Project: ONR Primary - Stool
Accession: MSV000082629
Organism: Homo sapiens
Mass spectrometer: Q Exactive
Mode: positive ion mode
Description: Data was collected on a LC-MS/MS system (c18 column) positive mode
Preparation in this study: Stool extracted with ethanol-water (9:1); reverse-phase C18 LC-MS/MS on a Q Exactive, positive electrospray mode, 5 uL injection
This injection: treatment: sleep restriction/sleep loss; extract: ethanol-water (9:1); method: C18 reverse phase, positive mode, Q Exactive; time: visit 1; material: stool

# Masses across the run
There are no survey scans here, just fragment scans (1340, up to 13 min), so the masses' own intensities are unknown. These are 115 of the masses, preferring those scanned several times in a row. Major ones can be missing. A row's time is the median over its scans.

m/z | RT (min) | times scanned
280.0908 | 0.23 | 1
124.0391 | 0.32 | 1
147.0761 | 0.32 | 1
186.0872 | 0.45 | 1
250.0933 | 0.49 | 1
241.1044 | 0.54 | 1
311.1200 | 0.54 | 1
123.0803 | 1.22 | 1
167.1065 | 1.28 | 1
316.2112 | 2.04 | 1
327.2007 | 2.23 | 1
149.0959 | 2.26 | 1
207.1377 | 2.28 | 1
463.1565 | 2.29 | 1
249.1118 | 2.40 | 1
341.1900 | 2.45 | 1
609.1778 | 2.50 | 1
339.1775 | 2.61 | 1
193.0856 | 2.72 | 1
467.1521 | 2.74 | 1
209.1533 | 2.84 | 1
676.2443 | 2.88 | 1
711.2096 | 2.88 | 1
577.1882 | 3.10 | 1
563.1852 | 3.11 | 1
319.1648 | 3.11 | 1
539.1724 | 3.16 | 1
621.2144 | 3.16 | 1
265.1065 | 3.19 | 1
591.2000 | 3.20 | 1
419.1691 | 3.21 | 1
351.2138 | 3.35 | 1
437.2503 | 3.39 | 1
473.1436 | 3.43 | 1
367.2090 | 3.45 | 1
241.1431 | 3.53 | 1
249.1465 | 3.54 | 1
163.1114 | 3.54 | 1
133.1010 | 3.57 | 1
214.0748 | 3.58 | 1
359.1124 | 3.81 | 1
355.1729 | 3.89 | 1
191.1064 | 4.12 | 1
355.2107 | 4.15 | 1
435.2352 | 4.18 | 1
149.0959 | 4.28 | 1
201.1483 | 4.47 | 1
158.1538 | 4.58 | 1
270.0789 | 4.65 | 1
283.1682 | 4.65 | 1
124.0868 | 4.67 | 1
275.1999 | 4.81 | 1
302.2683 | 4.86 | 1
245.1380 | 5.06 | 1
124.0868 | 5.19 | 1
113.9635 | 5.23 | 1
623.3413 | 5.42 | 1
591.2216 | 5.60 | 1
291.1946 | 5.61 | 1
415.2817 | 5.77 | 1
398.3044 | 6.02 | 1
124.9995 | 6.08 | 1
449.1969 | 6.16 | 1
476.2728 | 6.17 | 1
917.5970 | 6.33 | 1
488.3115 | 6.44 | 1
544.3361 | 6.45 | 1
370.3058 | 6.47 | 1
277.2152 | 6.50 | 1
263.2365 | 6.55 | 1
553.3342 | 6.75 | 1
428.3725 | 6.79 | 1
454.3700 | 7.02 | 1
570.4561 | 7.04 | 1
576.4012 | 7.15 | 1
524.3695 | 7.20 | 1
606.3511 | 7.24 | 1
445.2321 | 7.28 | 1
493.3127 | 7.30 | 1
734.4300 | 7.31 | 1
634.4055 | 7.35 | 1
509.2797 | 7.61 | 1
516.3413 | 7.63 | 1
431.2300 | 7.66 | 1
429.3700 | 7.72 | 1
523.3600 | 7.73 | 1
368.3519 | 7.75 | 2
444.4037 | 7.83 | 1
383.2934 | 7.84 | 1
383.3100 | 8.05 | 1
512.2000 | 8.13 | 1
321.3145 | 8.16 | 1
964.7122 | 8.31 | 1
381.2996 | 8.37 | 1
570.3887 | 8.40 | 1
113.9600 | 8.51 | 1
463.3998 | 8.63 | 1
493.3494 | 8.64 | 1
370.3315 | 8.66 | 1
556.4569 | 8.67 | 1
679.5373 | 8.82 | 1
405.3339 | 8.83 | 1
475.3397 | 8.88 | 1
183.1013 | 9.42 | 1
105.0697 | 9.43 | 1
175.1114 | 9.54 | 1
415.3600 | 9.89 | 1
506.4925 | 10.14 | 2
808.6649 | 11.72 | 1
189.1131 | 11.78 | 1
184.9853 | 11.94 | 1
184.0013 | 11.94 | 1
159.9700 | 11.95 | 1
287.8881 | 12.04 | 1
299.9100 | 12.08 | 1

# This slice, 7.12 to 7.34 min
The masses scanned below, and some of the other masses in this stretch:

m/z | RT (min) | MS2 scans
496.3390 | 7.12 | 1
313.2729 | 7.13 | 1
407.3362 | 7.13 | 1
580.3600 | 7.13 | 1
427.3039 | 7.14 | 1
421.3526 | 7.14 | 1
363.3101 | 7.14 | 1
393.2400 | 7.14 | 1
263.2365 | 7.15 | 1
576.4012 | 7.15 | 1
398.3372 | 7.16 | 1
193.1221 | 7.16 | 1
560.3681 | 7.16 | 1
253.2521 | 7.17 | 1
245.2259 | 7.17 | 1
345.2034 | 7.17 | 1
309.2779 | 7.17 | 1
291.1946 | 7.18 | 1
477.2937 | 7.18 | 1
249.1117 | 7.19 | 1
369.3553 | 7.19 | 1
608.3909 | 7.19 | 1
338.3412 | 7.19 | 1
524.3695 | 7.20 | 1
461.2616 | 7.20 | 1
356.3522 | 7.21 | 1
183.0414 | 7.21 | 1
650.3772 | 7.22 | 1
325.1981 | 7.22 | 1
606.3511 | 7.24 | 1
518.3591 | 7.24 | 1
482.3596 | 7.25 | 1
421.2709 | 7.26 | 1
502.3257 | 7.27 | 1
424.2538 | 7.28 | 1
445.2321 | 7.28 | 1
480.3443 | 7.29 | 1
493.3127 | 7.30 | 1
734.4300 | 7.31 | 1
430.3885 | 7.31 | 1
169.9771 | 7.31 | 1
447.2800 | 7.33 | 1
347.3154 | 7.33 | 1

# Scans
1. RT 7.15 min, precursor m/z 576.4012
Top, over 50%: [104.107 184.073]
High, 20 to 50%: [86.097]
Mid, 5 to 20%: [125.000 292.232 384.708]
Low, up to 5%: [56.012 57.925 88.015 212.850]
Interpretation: Fragments are those of a lysophosphatidylcholine. Mass fits LPC 22:2, C30H58NO7P, as [M+H]+. Double-bond position and branching are not determined.
Peak formulas, by exact mass:
86.097 = C5H12N+
104.107 = C5H14NO+
125.000 = C2H6O4P+
184.073 = C5H15NO4P+

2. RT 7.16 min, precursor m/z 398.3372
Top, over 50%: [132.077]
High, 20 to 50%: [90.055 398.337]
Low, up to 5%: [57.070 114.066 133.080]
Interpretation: Likely formula C22H43N3O3 ([M+H]+, ion C22H44N3O3+). Class: Carboxylic acids and derivatives.
Peak formulas, by exact mass:
90.055 = C3H8NO2+
132.077 = C4H10N3O2+
398.337 = C22H44N3O3+ (precursor)
Candidates for C22H43N3O3 [M+H]+, with the chance of each:
2-[methyl-(N-octadecanoylcarbamimidoyl)amino]acetic acid, CCCCCCCCCCCCCCCCCC(=O)NC(=N)N(C)CC(=O)O, p=0.10
none of these, p=0.90

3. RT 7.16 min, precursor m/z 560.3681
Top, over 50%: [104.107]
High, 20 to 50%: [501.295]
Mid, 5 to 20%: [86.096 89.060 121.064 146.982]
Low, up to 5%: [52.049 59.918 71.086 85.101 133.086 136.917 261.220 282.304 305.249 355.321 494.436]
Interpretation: Probably LPC 19:0, C27H56NO7P, as [M+Na]+.
Peak formulas, by exact mass:
86.096 = C5H12N+
104.107 = C5H14NO+
121.064 = C8H9O+
146.982 = C2H5NaO4P+
355.321 = C22H43O3+
501.295 = C24H47NaO7P+ (loss of C3H9N)

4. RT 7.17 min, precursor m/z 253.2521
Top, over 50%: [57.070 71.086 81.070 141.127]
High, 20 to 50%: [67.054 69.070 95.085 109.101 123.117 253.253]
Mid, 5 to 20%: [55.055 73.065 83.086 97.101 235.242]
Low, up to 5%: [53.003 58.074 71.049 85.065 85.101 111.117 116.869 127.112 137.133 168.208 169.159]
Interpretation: The ion is C17H33O+. Class: Fatty Acyls.
Peak formulas, by exact mass:
55.055 = C4H7+
57.070 = C4H9+
67.054 = C5H7+
69.070 = C5H9+
71.086 = C5H11+
73.065 = C4H9O+
81.070 = C6H9+
83.086 = C6H11+
95.085 = C7H11+
97.101 = C7H13+
109.101 = C8H13+
123.117 = C9H15+
137.133 = C10H17+
141.127 = C9H17O+
235.242 = C17H31+ (loss of H2O)
253.253 = C17H33O+ (precursor)

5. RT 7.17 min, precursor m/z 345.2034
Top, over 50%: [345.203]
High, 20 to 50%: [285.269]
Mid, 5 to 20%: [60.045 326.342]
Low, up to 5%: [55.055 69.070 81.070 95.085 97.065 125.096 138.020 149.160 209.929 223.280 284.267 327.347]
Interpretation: Ion formula probably C19H30NaO4+. This ion alone may not settle the call.

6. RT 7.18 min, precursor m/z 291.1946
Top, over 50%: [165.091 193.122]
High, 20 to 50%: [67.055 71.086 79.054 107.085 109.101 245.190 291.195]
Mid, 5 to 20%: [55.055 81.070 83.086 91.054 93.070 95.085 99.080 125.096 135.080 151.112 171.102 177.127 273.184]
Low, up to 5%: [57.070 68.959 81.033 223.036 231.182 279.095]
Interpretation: The ion is C18H27O3+.
Peak formulas, by exact mass:
55.055 = C4H7+
57.070 = C4H9+
67.055 = C5H7+
71.086 = C5H11+
79.054 = C6H7+
81.033 = C5H5O+
81.070 = C6H9+
83.086 = C6H11+
91.054 = C7H7+
93.070 = C7H9+
95.085 = C7H11+
99.080 = C6H11O+
107.085 = C8H11+
109.101 = C8H13+
125.096 = C8H13O+
135.080 = C9H11O+
151.112 = C10H15O+
165.091 = C10H13O2+
171.102 = C9H15O3+
177.127 = C12H17O+
193.122 = C12H17O2+ (loss of C6H10O)
245.190 = C17H25O+ (loss of CH2O2)
273.184 = C18H25O2+ (loss of H2O)
291.195 = C18H27O3+ (precursor)

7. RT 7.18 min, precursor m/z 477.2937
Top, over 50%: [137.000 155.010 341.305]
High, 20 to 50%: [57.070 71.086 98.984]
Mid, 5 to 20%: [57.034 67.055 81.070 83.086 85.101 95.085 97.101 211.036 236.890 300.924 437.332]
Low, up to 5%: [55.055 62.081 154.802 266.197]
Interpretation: By mass alone: 97.101 C7H13+, 95.085 C7H11+, 85.101 C6H13+, 83.086 C6H11+, 81.070 C6H9+, 71.086 C5H11+, 67.055 C5H7+, 57.070 C4H9+, 57.034 C3H5O+. Ranked ion formulas (unconfirmed): C22H47NaO7P+, score 0.17. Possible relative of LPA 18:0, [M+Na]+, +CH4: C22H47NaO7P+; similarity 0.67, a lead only.

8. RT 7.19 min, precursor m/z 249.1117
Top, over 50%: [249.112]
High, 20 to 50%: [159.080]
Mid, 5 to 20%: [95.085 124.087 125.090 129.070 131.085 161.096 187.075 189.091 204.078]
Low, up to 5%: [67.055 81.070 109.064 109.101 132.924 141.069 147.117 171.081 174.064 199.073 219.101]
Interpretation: The ion is C14H17O4+.
Peak formulas, by exact mass:
67.055 = C5H7+
81.070 = C6H9+
95.085 = C7H11+
109.064 = C7H9O+
109.101 = C8H13+
129.070 = C10H9+
131.085 = C10H11+
141.069 = C11H9+
147.117 = C11H15+
159.080 = C11H11O+ (loss of C3H6O3)
161.096 = C11H13O+ (loss of C3H4O3)
171.081 = C12H11O+ (loss of C2H6O3)
187.075 = C12H11O2+ (loss of C2H6O2)
189.091 = C12H13O2+ (loss of C2H4O2)
204.078 = C12H12O3+•
219.101 = C13H15O3+ (loss of CH2O)
249.112 = C14H17O4+ (precursor)

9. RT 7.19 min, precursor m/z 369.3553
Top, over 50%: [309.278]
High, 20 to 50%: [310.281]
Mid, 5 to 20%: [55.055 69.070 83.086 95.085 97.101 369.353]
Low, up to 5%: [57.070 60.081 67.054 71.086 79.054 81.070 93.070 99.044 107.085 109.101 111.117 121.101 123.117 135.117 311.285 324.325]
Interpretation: By mass alone: 97.101 C7H13+, 95.085 C7H11+, 83.086 C6H11+, 69.070 C5H9+, 55.055 C4H7+.

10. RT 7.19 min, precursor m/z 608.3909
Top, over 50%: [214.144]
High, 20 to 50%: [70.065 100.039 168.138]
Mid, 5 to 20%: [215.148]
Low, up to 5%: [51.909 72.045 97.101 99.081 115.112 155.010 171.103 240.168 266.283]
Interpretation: By mass alone: 168.138 C10H18NO+, 100.039 C4H6NO2+, 70.065 C4H8N+. Often a marker: 70.065 (proline immonium); isomers are possible.

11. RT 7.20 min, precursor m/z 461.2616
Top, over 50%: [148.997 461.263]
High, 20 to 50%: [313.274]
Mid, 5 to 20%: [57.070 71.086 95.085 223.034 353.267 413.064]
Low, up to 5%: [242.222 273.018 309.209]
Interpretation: Tentatively CCCCCCCCCCCCCCCC(=O)OCC(O)COP(=O)(O)OCC or a related isomer (C21H43O7P, [M+Na]+). Class: Glycerophospholipids.
Peak formulas, by exact mass:
57.070 = C4H9+
71.086 = C5H11+
95.085 = C7H11+
148.997 = C2H7NaO4P+
223.034 = C5H13NaO6P+
313.274 = C19H37O3+
461.263 = C21H43NaO7P+ (precursor)

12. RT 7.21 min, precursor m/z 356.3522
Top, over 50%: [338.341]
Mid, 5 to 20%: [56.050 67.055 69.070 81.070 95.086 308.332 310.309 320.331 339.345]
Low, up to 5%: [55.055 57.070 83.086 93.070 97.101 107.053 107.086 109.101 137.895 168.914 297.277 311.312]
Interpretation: Likely formula C22H45NO2 ([M+H]+, ion C22H46NO2+).
Peak formulas, by exact mass:
55.055 = C4H7+
56.050 = C3H6N+
57.070 = C4H9+
67.055 = C5H7+
69.070 = C5H9+
81.070 = C6H9+
83.086 = C6H11+
95.086 = C7H11+
308.332 = C21H42N+ (loss of CH4O2)
310.309 = C20H40NO+ (loss of C2H6O)
320.331 = C22H42N+ (loss of 2 H2O)
338.341 = C22H44NO+ (loss of H2O)

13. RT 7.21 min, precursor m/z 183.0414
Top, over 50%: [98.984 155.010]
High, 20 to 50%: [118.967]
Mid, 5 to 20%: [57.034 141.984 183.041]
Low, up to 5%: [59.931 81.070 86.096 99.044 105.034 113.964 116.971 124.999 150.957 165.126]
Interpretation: Likely formula C5H11O5P ([M+H]+, ion C5H12O5P+).
Peak formulas, by exact mass:
57.034 = C3H5O+
98.984 = H4O4P+ (loss of C5H8O)
155.010 = C3H8O5P+ (loss of C2H4)
183.041 = C5H12O5P+ (precursor)
Candidates for C5H11O5P [M+H]+, with the chance of each:
ethyl oxiran-2-ylmethyl hydrogen phosphate, CCOP(=O)(O)OCC1CO1, p=0.18
CCOP1(=O)OCC(CO)O1 (in silico), p=0.09
CCOP1(=O)OCC(O)CO1 (in silico), p=0.03
none of these, p=0.70

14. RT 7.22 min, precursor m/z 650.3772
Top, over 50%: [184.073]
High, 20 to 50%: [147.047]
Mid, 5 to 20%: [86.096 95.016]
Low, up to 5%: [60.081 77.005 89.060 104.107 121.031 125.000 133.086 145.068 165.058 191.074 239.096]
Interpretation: Formula only (level 4): ion C35H57NO8P+; adduct uncertain.
Peak formulas, by exact mass:
86.096 = C5H12N+
125.000 = C2H6O4P+
184.073 = C5H15NO4P+

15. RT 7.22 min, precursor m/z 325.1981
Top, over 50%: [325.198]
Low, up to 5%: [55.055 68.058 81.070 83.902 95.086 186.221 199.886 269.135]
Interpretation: Tentatively dibutyl 2-butoxybutanedioate, CCCCOC(=O)CC(OCCCC)C(=O)OCCCC (C16H30O5, [M+Na]+). This ion alone may not settle the call.
Peak formulas, by exact mass:
55.055 = C4H7+
81.070 = C6H9+
95.086 = C7H11+
269.135 = C12H22NaO5+ (loss of C4H8)
325.198 = C16H30NaO5+ (precursor)

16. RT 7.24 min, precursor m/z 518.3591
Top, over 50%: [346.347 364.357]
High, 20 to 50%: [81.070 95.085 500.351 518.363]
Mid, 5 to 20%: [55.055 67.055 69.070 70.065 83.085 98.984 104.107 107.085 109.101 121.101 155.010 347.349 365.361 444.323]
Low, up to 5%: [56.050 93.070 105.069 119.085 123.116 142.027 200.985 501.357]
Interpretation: A weak lead: LPE O-22:3, C27H52NO6P, [M+H]+.
Peak formulas, by exact mass:
55.055 = C4H7+
56.050 = C3H6N+
67.055 = C5H7+
69.070 = C5H9+
70.065 = C4H8N+
81.070 = C6H9+
83.085 = C6H11+
93.070 = C7H9+
95.085 = C7H11+
98.984 = H4O4P+
104.107 = C5H14NO+
105.069 = C8H9+
107.085 = C8H11+
109.101 = C8H13+
119.085 = C9H11+
121.101 = C9H13+
123.116 = C9H15+
142.027 = C2H9NO4P+
155.010 = C3H8O5P+
346.347 = C24H44N+
364.357 = C24H46NO+
444.323 = C24H47NO4P+ (loss of C3H6O2)
500.351 = C27H51NO5P+ (loss of H2O)
518.363 = C27H53NO6P+ (precursor)

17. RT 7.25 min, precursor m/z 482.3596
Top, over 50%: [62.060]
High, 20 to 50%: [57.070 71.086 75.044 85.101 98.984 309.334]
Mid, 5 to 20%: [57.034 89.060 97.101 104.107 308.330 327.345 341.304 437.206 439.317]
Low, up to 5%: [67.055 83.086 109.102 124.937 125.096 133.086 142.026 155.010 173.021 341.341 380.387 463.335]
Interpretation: Probably LPE O-19:0, C24H52NO6P, as [M+H]+.
Peak formulas, by exact mass:
57.034 = C3H5O+
57.070 = C4H9+
62.060 = C2H8NO+
71.086 = C5H11+
75.044 = C3H7O2+
83.086 = C6H11+
85.101 = C6H13+
97.101 = C7H13+
98.984 = H4O4P+
104.107 = C5H14NO+
142.026 = C2H9NO4P+
308.330 = C21H42N+
341.304 = C21H41O3+
341.341 = C22H45O2+
439.317 = C22H48O6P+ (loss of C2H5N)

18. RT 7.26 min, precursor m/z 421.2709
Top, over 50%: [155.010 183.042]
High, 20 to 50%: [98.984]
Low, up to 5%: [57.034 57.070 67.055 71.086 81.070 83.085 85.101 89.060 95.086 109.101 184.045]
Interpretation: Ion formula probably C21H42O6P+. May be an in-source fragment.
Peak formulas, by exact mass:
57.070 = C4H9+
98.984 = H4O4P+
155.010 = C3H8O5P+
183.042 = C5H12O5P+

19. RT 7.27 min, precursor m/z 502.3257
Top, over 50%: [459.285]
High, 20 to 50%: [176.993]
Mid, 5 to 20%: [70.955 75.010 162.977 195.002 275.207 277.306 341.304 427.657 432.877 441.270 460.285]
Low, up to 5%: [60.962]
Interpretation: Ion formula probably C24H50NNaO6P+.
Peak formulas, by exact mass:
162.977 = C2H5NaO5P+
176.993 = C3H7NaO5P+
341.304 = C21H41O3+
459.285 = C22H45NaO6P+ (loss of C2H5N)

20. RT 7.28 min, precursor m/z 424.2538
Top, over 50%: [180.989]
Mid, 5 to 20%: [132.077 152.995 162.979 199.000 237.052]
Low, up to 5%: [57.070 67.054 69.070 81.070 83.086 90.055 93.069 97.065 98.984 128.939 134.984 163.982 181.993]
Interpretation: Ion formula probably C20H40O7P+. The selected precursor is its M+1 isotope peak.

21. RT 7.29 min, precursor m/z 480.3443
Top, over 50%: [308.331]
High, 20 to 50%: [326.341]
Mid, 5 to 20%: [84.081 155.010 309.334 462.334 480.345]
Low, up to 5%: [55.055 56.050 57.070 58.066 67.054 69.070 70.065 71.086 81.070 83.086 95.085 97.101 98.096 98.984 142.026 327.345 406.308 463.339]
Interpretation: Probably LPE O-19:1, C24H50NO6P, as [M+H]+.
Peak formulas, by exact mass:
84.081 = C5H10N+
155.010 = C3H8O5P+
308.331 = C21H42N+
326.341 = C21H44NO+
406.308 = C21H45NO4P+ (loss of C3H6O2)
462.334 = C24H49NO5P+ (loss of H2O)
480.345 = C24H51NO6P+ (precursor)

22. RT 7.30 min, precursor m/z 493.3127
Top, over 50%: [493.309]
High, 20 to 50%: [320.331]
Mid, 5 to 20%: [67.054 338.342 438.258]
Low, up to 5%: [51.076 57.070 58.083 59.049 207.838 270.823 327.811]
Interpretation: By mass alone: 67.054 C5H7+, 59.049 C3H7O+, 57.070 C4H9+.

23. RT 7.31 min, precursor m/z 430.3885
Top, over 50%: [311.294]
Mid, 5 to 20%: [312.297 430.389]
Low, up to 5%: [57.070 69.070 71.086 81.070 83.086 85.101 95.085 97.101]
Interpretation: The ion is C25H52NO4+. Class: Fatty Acyls.
Peak formulas, by exact mass:
311.294 = C20H39O2+
430.389 = C25H52NO4+ (precursor)
Candidates for C25H52NO4 [M]+, with the chance of each:
bis(2-hydroxyethyl)-methyl-(2-octadecanoyloxyethyl)azanium, CCCCCCCCCCCCCCCCCC(=O)OCC[N+](C)(CCO)CCO, p=0.36
none of these, p=0.64

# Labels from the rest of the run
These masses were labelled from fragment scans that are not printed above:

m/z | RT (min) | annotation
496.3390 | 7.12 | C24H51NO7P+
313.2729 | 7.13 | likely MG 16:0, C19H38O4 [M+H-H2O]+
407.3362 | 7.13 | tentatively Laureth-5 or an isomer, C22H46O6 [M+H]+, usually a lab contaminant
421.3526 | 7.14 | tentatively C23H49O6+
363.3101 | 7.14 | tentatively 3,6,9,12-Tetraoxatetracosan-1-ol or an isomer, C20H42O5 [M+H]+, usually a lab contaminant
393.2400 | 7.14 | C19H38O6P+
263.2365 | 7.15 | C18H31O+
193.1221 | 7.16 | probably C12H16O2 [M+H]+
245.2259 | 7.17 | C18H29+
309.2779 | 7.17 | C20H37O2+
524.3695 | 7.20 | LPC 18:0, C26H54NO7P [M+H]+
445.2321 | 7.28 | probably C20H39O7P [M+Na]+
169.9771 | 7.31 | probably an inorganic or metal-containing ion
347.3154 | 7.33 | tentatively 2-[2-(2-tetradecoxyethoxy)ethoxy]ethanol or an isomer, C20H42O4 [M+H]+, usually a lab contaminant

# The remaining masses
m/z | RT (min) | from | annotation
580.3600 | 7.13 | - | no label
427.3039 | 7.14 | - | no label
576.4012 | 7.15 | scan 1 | LPC 22:2, C30H58NO7P [M+H]+
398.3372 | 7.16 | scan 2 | probably C22H43N3O3 [M+H]+
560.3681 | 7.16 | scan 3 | likely LPC 19:0, C27H56NO7P [M+Na]+
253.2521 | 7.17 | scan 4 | C17H33O+
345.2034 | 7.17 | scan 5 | tentatively C19H30NaO4+
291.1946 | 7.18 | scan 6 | C18H27O3+
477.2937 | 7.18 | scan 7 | no label
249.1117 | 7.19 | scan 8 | C14H17O4+
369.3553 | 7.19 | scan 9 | no label
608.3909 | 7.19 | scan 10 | no label
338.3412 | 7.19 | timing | probably [M+H-H2O]+ of the molecule that gives 356.3522 (C22H45NO2)
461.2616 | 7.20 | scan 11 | tentatively CCCCCCCCCCCCCCCC(=O)OCC(O)COP(=O)(O)OCC or an isomer, C21H43O7P [M+Na]+
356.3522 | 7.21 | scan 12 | probably C22H45NO2 [M+H]+
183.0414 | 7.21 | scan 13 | probably C5H11O5P [M+H]+
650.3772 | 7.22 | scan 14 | C35H57NO8P+
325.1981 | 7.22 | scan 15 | tentatively dibutyl 2-butoxybutanedioate, C16H30O5 [M+Na]+, usually a lab contaminant
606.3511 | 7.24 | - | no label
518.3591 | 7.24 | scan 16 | tentatively LPE O-22:3, C27H52NO6P [M+H]+
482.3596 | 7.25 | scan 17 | likely LPE O-19:0, C24H52NO6P [M+H]+
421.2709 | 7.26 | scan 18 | tentatively C21H42O6P+
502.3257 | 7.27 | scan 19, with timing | probably [M+Na]+ of the molecule that gives 480.3443 (likely LPE O-19:1)
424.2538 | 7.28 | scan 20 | perhaps an isotope peak of C20H40O7P+
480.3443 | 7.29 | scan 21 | likely LPE O-19:1, C24H50NO6P [M+H]+
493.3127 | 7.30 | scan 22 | no label
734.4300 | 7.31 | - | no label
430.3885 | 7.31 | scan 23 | C25H52NO4+
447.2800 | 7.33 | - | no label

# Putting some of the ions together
- At 7.21 min, 2 masses probably come from one molecule, C22H45NO2: 356.3522 [M+H]+ and 338.3412 [M+H-H2O]+.
- At 7.29 min, 2 masses probably come from one molecule, likely LPE O-19:1 (C24H50NO6P): 480.3443 [M+H]+ and 502.3257 [M+Na]+.